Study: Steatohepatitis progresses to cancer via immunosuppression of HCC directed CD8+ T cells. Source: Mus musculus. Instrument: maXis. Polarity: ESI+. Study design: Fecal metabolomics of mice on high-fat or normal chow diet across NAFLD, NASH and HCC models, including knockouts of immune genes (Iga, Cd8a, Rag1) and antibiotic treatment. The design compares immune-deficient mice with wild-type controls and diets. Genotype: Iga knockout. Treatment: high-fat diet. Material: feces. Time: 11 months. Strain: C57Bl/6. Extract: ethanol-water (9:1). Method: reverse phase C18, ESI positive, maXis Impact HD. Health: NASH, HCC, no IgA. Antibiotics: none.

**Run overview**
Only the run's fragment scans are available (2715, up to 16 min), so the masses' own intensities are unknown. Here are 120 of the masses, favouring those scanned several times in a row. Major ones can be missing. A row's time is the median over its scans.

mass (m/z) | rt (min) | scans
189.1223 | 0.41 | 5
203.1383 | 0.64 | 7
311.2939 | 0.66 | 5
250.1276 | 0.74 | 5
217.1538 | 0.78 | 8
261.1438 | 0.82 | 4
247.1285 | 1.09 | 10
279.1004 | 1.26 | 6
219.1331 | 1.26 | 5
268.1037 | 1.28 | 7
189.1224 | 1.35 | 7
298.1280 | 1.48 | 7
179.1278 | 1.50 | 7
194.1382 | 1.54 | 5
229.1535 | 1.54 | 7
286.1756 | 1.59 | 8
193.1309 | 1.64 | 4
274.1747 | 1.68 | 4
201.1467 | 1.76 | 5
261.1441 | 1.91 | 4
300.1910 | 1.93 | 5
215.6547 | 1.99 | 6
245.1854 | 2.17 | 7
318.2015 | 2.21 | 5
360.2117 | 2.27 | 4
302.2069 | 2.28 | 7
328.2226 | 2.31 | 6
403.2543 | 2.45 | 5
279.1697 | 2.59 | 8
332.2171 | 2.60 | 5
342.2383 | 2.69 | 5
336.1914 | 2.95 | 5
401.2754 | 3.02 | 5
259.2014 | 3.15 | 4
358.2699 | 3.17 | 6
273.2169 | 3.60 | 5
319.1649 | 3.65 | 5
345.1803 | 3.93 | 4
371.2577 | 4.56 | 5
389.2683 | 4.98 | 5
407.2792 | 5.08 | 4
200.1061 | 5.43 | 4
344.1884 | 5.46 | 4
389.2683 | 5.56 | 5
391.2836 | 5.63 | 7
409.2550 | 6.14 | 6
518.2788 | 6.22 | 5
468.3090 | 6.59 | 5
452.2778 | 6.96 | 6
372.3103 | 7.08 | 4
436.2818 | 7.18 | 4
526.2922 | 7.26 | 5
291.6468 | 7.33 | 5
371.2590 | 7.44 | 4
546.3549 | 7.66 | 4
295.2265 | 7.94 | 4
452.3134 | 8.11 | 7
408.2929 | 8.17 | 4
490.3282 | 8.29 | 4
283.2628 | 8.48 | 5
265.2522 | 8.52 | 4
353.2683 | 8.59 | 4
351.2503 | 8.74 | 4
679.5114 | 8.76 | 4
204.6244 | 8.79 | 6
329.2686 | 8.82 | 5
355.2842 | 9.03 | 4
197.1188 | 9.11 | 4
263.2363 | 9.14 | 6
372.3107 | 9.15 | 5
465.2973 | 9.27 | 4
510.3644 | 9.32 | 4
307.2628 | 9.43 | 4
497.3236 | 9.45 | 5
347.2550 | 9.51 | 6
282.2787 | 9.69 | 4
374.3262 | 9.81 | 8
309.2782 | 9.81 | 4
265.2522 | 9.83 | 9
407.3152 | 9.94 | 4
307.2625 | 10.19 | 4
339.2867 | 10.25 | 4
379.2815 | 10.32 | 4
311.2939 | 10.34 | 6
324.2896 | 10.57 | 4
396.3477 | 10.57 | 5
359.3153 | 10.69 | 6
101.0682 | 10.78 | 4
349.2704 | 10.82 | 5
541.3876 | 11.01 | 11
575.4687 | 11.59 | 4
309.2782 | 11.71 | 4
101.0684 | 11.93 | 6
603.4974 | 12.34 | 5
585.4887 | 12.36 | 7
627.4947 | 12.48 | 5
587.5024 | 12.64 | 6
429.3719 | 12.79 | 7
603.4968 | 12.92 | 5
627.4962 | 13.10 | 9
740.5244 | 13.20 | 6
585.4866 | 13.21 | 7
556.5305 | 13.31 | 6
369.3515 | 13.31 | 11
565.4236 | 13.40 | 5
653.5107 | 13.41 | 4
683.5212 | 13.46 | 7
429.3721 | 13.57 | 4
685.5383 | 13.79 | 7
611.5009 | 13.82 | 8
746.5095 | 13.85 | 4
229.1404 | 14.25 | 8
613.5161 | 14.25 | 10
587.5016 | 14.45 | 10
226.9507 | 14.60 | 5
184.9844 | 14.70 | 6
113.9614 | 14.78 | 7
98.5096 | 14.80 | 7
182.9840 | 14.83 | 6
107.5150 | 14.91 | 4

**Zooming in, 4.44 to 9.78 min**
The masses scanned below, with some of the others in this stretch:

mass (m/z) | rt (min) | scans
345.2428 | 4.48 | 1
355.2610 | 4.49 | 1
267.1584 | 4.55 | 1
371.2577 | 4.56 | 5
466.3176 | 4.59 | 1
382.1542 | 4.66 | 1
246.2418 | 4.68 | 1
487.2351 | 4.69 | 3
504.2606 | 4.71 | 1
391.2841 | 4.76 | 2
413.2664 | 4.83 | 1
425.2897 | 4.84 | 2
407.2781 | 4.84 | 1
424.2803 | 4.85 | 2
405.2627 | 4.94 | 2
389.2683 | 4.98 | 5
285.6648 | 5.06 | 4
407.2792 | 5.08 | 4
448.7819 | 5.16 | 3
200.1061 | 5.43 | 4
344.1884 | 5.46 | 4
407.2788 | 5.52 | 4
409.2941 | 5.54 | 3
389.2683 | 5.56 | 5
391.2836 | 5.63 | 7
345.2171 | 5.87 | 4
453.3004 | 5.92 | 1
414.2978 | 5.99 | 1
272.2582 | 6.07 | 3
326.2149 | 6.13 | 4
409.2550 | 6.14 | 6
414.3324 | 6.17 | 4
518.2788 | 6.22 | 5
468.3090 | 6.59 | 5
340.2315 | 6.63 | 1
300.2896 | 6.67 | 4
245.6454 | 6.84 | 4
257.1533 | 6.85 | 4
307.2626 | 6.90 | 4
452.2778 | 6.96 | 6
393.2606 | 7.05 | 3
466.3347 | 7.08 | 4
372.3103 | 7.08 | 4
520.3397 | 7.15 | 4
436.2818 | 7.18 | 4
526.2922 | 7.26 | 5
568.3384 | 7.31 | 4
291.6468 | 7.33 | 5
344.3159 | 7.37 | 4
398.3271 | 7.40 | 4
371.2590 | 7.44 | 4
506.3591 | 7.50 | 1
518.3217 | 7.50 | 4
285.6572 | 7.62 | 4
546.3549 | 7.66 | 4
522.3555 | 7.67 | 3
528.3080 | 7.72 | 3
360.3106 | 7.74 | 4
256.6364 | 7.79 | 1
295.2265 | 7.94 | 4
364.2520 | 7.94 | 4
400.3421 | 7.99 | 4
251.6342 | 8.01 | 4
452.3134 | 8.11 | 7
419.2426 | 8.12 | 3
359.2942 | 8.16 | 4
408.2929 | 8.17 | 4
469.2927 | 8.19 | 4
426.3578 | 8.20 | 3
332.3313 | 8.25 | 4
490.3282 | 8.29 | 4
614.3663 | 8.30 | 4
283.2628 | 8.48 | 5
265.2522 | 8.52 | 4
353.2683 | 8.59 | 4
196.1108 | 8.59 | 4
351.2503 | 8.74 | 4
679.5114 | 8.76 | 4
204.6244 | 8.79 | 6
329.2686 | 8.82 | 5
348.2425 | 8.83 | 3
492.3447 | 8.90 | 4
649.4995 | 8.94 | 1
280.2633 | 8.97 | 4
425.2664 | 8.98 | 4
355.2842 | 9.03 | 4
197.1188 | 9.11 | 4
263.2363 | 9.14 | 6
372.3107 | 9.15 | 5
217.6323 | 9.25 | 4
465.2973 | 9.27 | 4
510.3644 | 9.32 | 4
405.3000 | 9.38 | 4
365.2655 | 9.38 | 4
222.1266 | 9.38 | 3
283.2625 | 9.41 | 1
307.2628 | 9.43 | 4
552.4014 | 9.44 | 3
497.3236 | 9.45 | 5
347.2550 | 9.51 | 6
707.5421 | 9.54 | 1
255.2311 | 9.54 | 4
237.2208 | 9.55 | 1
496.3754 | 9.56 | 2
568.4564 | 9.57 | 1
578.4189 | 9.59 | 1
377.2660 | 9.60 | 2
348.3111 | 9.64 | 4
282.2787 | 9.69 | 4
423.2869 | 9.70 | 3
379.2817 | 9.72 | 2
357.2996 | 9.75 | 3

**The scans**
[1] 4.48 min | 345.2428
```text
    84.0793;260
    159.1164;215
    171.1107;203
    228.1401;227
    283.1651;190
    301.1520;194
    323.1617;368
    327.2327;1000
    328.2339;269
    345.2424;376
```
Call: Fragments with one fitting formula: 159.1164 C12H15+. No confident formula. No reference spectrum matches.

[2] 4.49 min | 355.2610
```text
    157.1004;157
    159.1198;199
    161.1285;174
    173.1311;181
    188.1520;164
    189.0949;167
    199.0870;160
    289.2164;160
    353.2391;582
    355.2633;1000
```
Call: The ion is C24H35O2+. This scan alone may not settle the call. Some main peaks are unassigned, so the spectrum may be mixed.

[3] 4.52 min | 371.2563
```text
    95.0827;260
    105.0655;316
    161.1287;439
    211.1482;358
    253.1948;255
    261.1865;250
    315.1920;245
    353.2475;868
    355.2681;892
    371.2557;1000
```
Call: Precursor loses C4H8 to 315.1920. No confident formula. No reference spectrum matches.

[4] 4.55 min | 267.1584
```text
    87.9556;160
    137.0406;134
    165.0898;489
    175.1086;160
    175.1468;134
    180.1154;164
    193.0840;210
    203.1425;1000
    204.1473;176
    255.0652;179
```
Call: Likely formula C15H22O4 ([M+H]+, ion C15H23O4+).
Peaks: 165.0898 = C10H13O2+ | 175.1468 = C13H19+ (loss of C2H4O4) | 193.0840 = C11H13O3+ (loss of C4H10O) | 203.1425 = C14H19O+ (loss of CH2O2 + H2O)
Structure candidates for C15H22O4 [M+H]+, most likely first: Artemin, C=C1CCC(O)C2(C)CCC3C(C)C(=O)OC3C12O 19% | CC1C(=O)OC2C1CCC(C)C1(O)CCC(=O)C21C 4% | C=C1CC(O)C2C(C)C(=O)OC2C2C1CC(O)C2C 4% | none of these 73%

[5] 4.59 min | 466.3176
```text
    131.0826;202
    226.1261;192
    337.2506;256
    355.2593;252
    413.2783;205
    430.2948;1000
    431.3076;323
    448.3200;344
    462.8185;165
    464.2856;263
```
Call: The ion is C26H44NO6+. This scan alone may not settle the call.

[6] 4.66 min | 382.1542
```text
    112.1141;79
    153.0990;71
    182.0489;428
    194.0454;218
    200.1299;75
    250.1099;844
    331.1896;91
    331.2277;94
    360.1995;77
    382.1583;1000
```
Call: Precursor loses C5H8O4 to 250.1099. No confident formula. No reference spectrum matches.

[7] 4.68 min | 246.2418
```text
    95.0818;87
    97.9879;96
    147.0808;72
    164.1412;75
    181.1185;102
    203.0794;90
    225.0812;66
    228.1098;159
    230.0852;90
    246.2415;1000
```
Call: Ion formula probably C14H32NO2+. This scan alone may not settle the call.

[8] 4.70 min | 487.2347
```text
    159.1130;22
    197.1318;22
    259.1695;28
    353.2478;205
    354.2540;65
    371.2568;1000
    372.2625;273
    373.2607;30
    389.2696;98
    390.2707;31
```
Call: Ion formula probably C24H39O8S+. This scan alone may not settle the call. Some main peaks are unassigned, so the spectrum may be mixed.

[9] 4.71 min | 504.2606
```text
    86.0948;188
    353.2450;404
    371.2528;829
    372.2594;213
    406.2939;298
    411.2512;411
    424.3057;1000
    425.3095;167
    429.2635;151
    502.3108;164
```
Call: Ion formula probably C24H42NO8S+. This scan alone may not settle the call.

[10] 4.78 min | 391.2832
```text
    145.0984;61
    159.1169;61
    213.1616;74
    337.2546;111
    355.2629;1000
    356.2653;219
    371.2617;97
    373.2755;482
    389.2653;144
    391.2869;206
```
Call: The ion is C24H39O4+. Class: Steroids and steroid derivatives. This scan alone may not settle the call.
Peaks: 159.1169 = C12H15+ | 213.1616 = C16H21+ | 355.2629 = C24H35O2+ (loss of 2 H2O)

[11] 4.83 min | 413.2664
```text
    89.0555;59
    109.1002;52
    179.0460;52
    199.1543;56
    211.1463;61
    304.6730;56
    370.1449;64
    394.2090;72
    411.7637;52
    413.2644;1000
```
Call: Ion formula probably C24H38NaO4+. This scan alone may not settle the call.

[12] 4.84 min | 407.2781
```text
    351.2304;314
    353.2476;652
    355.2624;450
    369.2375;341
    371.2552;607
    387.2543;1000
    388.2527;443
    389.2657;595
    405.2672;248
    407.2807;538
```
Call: Precursor loses H2O to 389.2657, 2 H2O to 371.2552. No confident formula. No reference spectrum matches.

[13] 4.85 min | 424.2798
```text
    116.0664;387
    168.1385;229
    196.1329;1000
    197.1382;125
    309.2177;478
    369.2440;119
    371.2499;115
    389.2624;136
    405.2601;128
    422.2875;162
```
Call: Likely formula C22H37N3O5 ([M+H]+, ion C22H38N3O5+). Class: Carboxylic acids and derivatives.
Peaks: 196.1329 = C11H18NO2+ | 309.2177 = C20H27N3+• | 371.2499 = C19H35N2O5+ (loss of C3H3N) | 405.2601 = C22H35N3O4+•

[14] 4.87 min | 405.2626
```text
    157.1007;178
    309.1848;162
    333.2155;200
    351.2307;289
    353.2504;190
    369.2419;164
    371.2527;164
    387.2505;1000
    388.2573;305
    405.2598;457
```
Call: Likely formula C24H36O5 ([M+H]+, ion C24H37O5+). Class: Steroids and steroid derivatives.
Peaks: 157.1007 = C12H13+ | 309.1848 = C21H25O2+ | 351.2307 = C24H31O2+ (loss of 3 H2O) | 369.2419 = C24H33O3+ (loss of 2 H2O) | 387.2505 = C24H35O4+ (loss of H2O) | 388.2573 = C24H36O4+•
Structure candidates for C24H36O5 [M+H]+, most likely first: 2beta,3beta-Dihydroxy-6-oxo-5alpha-chol-7-en-24-oic acid, CC(CCC(=O)O)C1CCC2C3=CC(=O)C4CC(O)C(O)CC4(C)C3CCC21C 14% | 3alpha,12alpha-Dihydroxy-6-oxo-5beta-chol-7-en-24-oic Acid, CC(CCC(=O)O)C1CCC2C3=CC(=O)C4CC(O)CCC4(C)C3CC(O)C21C 10% | 3alpha-Hydroxy-1,7-dioxo-5beta-cholan-24-oic Acid, CC(CCC(=O)O)C1CCC2C3C(=O)CC4CC(O)CC(=O)C4(C)C3CCC12C 5% | none of these 71%

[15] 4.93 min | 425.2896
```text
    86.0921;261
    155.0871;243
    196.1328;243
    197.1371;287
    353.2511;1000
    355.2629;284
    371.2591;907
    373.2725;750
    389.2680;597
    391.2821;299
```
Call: The ion is C24H41O6+. Some main peaks are unassigned, so the spectrum may be mixed.

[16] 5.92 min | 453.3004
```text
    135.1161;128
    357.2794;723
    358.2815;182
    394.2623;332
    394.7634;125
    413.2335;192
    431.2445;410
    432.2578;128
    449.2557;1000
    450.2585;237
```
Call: Fragments with one fitting formula: 135.1161 C10H15+. No confident formula. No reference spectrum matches.

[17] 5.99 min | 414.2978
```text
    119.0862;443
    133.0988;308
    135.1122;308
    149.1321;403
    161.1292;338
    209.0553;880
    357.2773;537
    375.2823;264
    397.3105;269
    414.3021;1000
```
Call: Fragments with one fitting formula: 149.1321 C11H17+. No confident formula. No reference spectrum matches.

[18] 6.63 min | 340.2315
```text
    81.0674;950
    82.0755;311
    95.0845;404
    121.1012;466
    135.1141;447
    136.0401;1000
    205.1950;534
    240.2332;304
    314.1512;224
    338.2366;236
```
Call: Ion formula probably C19H34NO2S+. This scan alone may not settle the call.

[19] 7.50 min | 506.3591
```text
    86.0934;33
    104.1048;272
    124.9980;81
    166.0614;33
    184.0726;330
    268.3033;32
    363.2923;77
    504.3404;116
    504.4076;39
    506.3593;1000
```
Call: The ion is C26H53NO6P+.

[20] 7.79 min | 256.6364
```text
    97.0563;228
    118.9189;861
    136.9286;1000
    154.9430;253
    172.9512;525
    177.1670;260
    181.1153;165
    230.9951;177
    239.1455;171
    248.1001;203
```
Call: Likely inorganic or metal-containing ion. This scan alone may not settle the call.

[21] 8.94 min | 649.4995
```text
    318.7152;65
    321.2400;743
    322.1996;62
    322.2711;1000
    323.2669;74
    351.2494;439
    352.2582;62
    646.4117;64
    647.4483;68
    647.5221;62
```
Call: Ranked ion formulas (unconfirmed): C34H69N2O9+, score 0.14. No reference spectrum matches.

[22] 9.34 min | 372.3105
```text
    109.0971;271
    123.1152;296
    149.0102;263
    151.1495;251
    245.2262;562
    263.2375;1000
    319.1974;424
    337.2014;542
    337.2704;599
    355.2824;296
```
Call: Ion formula probably C21H42NO4+. This scan alone may not settle the call.

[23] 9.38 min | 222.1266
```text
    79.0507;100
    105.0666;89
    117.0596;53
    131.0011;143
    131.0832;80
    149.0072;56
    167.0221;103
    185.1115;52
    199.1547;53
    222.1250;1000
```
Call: No confident formula. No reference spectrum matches.

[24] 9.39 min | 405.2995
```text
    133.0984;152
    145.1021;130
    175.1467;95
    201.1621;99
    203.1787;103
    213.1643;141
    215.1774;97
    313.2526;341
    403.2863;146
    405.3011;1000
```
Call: No confident formula. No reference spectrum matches.

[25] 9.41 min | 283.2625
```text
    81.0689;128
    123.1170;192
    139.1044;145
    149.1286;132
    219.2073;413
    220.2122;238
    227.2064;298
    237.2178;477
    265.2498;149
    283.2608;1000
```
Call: Likely formula C18H34O2 ([M+H]+, ion C18H35O2+). Some main peaks are unassigned, so the spectrum may be mixed.

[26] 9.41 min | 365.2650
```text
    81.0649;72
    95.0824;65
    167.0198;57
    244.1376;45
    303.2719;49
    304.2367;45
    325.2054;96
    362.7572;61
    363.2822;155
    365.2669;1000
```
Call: No confident formula. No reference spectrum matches.

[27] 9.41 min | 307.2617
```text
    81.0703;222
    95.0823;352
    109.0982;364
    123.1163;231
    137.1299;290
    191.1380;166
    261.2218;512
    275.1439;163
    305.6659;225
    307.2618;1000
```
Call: Ion formula probably C20H35O2+. Some main peaks are unassigned, so the spectrum may be mixed.

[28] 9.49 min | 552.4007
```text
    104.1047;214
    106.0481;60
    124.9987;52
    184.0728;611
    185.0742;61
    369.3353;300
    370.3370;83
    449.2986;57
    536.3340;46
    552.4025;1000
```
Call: Tentatively the lipid LPC 20:0 (C28H58NO7P, [M+H]+). This scan alone may not settle the call.
Peaks: 124.9987 = C2H6O4P+ | 184.0728 = C5H15NO4P+ | 369.3353 = C23H45O3+ | 449.2986 = C23H46O6P+ | 552.4025 = precursor

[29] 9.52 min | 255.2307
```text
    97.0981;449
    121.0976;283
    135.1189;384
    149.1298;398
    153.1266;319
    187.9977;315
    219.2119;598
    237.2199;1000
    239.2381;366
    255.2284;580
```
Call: Precursor loses H2O to 237.2199. No confident formula. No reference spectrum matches.

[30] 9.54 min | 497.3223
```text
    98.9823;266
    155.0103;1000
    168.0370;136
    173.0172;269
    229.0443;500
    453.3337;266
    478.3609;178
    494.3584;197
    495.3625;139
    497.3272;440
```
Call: Tentatively the lipid LPG O-18:1 (C24H49O8P, [M+H]+).

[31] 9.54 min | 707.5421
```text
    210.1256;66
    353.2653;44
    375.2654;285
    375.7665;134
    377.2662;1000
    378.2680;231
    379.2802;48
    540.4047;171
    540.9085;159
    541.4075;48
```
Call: Ion formula probably C40H76NaO8+. This scan alone may not settle the call.

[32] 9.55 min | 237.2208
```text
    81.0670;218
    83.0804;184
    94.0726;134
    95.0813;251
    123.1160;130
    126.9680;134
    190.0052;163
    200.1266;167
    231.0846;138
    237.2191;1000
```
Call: Ion formula probably C16H29O+. Some main peaks are unassigned, so the spectrum may be mixed.

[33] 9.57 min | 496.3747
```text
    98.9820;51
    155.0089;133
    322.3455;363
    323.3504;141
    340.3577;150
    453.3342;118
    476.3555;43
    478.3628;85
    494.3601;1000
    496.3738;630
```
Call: The ion is C25H55NO6P+.

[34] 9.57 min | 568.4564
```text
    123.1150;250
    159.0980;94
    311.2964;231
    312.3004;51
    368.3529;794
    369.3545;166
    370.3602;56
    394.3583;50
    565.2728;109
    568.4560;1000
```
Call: Ion formula probably C33H62NO6+. This scan alone may not settle the call.

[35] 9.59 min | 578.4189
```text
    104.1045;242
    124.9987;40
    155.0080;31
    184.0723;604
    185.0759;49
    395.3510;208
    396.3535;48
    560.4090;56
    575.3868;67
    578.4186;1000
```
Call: Tentatively the lipid LPC 22:1 (C30H60NO7P, [M+H]+). This scan alone may not settle the call.
Peaks: 124.9987 = C2H6O4P+ | 184.0723 = C5H15NO4P+ | 395.3510 = C25H47O3+ | 578.4186 = precursor

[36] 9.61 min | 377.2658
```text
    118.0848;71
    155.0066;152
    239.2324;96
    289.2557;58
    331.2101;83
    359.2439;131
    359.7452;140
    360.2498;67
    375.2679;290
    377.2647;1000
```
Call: Fragments with one fitting formula: 118.0848 C5H12NO2+. No confident formula. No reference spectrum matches.

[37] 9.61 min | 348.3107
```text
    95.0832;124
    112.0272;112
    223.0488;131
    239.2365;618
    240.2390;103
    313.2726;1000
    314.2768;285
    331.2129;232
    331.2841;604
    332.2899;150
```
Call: Tentatively the lipid MG 16:0 (C19H38O4, [M+NH4]+). This scan alone may not settle the call.
Peaks: 239.2365 = C16H31O+ | 313.2726 = C19H37O3+ (loss of H2O + NH3) | 331.2841 = C19H39O4+ (loss of NH3)

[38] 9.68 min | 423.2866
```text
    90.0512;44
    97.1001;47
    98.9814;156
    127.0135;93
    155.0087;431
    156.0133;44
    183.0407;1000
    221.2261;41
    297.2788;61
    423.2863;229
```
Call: Likely formula C21H43O6P ([M+H]+, ion C21H44O6P+). This scan alone may not settle the call.
Peaks: 97.1001 = C7H13+ | 155.0087 = C3H8O5P+ | 183.0407 = C5H12O5P+ | 221.2261 = C16H29+ | 297.2788 = C19H37O2+ | 423.2863 = precursor

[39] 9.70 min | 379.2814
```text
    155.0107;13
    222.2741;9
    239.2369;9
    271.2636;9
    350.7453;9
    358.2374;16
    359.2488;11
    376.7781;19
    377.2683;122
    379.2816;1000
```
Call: Ion formula probably C21H40NaO4+. This scan alone may not settle the call.

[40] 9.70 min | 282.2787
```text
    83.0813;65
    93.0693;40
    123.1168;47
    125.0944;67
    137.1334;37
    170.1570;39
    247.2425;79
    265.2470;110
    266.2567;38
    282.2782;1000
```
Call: The ion is C18H36NO+.

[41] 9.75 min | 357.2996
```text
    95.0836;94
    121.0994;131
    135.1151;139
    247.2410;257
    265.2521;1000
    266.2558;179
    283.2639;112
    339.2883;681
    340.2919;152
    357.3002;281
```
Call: Lipid MG 18:1 (C21H40O4, [M+H]+), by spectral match. Class: monoacylglycerol.
Peaks: 135.1151 = C10H15+ | 247.2410 = C18H31+ | 265.2521 = C18H33O+ (loss of C3H8O3) | 339.2883 = C21H39O3+ (loss of H2O) | 357.3002 = precursor

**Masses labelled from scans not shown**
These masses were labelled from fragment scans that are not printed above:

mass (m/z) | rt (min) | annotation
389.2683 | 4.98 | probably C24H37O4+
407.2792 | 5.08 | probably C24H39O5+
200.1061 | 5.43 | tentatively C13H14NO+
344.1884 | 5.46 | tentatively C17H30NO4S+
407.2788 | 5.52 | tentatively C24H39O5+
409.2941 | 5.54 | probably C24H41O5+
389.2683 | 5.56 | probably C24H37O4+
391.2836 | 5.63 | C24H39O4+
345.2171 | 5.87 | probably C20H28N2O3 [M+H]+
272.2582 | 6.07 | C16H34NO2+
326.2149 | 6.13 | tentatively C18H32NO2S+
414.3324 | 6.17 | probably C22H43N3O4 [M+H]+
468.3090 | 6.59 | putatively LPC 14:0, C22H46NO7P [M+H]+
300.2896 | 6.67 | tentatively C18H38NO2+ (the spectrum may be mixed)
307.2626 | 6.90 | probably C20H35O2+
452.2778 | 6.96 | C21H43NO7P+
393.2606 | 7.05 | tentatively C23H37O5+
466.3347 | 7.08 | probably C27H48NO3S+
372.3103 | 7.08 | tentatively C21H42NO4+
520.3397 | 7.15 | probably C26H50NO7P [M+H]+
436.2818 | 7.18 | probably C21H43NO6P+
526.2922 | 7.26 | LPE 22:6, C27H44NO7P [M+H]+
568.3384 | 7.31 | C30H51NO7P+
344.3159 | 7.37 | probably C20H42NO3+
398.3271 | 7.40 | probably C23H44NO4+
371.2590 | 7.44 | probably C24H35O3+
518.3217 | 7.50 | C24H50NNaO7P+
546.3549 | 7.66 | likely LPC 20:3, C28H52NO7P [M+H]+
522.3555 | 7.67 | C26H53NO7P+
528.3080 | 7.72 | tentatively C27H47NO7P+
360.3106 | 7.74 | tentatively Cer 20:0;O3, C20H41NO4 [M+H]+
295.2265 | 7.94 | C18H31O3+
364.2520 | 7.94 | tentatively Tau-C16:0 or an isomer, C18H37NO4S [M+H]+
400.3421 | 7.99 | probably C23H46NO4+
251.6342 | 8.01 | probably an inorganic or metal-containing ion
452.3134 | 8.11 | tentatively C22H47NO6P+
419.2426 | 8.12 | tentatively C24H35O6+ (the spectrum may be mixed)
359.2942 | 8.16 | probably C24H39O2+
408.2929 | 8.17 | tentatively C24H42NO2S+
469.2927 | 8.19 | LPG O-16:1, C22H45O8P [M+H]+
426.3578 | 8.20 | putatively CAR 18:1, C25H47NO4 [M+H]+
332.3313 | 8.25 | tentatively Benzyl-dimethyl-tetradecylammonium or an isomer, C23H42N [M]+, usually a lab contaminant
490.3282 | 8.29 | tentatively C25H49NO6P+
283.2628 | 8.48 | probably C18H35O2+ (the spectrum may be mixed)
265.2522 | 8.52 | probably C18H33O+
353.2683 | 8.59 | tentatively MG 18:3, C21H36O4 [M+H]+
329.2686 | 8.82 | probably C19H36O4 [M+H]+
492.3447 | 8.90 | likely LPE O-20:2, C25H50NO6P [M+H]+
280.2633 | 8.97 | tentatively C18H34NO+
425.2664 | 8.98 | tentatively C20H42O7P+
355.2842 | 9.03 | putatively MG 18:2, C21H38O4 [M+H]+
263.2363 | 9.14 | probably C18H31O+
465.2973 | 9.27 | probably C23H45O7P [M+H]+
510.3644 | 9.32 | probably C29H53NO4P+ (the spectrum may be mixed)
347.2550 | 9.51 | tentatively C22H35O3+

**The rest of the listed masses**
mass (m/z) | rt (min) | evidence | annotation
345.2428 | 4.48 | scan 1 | unknown
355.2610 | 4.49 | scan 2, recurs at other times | probably C24H35O2+ (the spectrum may be mixed) (perhaps background, or a peak's tail)
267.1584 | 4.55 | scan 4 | probably C15H22O4 [M+H]+
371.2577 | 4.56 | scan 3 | unknown
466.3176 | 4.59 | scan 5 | probably C26H44NO6+
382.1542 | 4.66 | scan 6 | unknown
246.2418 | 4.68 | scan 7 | tentatively C14H32NO2+
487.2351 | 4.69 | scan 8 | tentatively C24H39O8S+ (the spectrum may be mixed)
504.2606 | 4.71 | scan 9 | tentatively C24H42NO8S+
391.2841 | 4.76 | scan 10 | probably C24H39O4+
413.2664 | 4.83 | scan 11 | tentatively C24H38NaO4+
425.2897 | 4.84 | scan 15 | probably C24H41O6+ (the spectrum may be mixed)
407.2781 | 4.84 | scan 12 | unknown
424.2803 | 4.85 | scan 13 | probably C22H37N3O5 [M+H]+
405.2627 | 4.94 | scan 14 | probably C24H36O5 [M+H]+
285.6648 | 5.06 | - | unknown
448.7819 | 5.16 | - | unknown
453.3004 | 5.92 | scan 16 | unknown
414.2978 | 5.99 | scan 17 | unknown
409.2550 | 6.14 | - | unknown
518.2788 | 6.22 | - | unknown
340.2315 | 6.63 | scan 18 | tentatively C19H34NO2S+
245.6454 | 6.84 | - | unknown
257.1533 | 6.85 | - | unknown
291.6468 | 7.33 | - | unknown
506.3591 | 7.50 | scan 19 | probably C26H53NO6P+
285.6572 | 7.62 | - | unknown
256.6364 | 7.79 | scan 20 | probably an inorganic or metal-containing ion
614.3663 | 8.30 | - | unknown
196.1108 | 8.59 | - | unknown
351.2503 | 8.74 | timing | probably [M+Na]+ of the molecule that gives 329.2686 (C19H36O4)
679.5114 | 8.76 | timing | probably [2M+Na]+ of the molecule that gives 329.2686 (C19H36O4)
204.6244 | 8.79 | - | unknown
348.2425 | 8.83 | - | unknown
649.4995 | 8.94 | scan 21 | unknown
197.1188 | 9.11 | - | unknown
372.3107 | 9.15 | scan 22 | tentatively C21H42NO4+
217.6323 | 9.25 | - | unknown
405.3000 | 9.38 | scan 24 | unknown
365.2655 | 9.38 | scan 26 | unknown
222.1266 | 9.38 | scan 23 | unknown
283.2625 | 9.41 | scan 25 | probably C18H34O2 [M+H]+ (the spectrum may be mixed)
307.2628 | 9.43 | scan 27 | tentatively C20H35O2+ (the spectrum may be mixed)
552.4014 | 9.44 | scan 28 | tentatively LPC 20:0, C28H58NO7P [M+H]+
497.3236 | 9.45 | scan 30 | tentatively LPG O-18:1, C24H49O8P [M+H]+
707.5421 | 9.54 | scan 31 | tentatively C40H76NaO8+
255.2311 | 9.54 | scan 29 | unknown
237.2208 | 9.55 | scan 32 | tentatively C16H29O+ (the spectrum may be mixed)
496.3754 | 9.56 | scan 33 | probably C25H55NO6P+
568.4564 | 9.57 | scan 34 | tentatively C33H62NO6+
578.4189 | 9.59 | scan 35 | tentatively LPC 22:1, C30H60NO7P [M+H]+
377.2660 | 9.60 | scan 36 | unknown
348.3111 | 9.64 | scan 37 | tentatively MG 16:0, C19H38O4 [M+NH4]+
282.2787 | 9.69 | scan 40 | probably C18H36NO+
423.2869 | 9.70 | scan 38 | probably C21H43O6P [M+H]+
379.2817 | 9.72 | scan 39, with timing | probably [M+Na]+ of the molecule that gives 357.2996 (putatively MG 18:1)
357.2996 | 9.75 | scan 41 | putatively MG 18:1, C21H40O4 [M+H]+

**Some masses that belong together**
- At 8.82 min, 3 masses probably come from one molecule, C19H36O4: 329.2686 [M+H]+, 351.2503 [M+Na]+ and 679.5114 [2M+Na]+.
- At 9.75 min, 2 masses probably come from one molecule, putatively MG 18:1 (C21H40O4): 357.2996 [M+H]+ and 379.2817 [M+Na]+.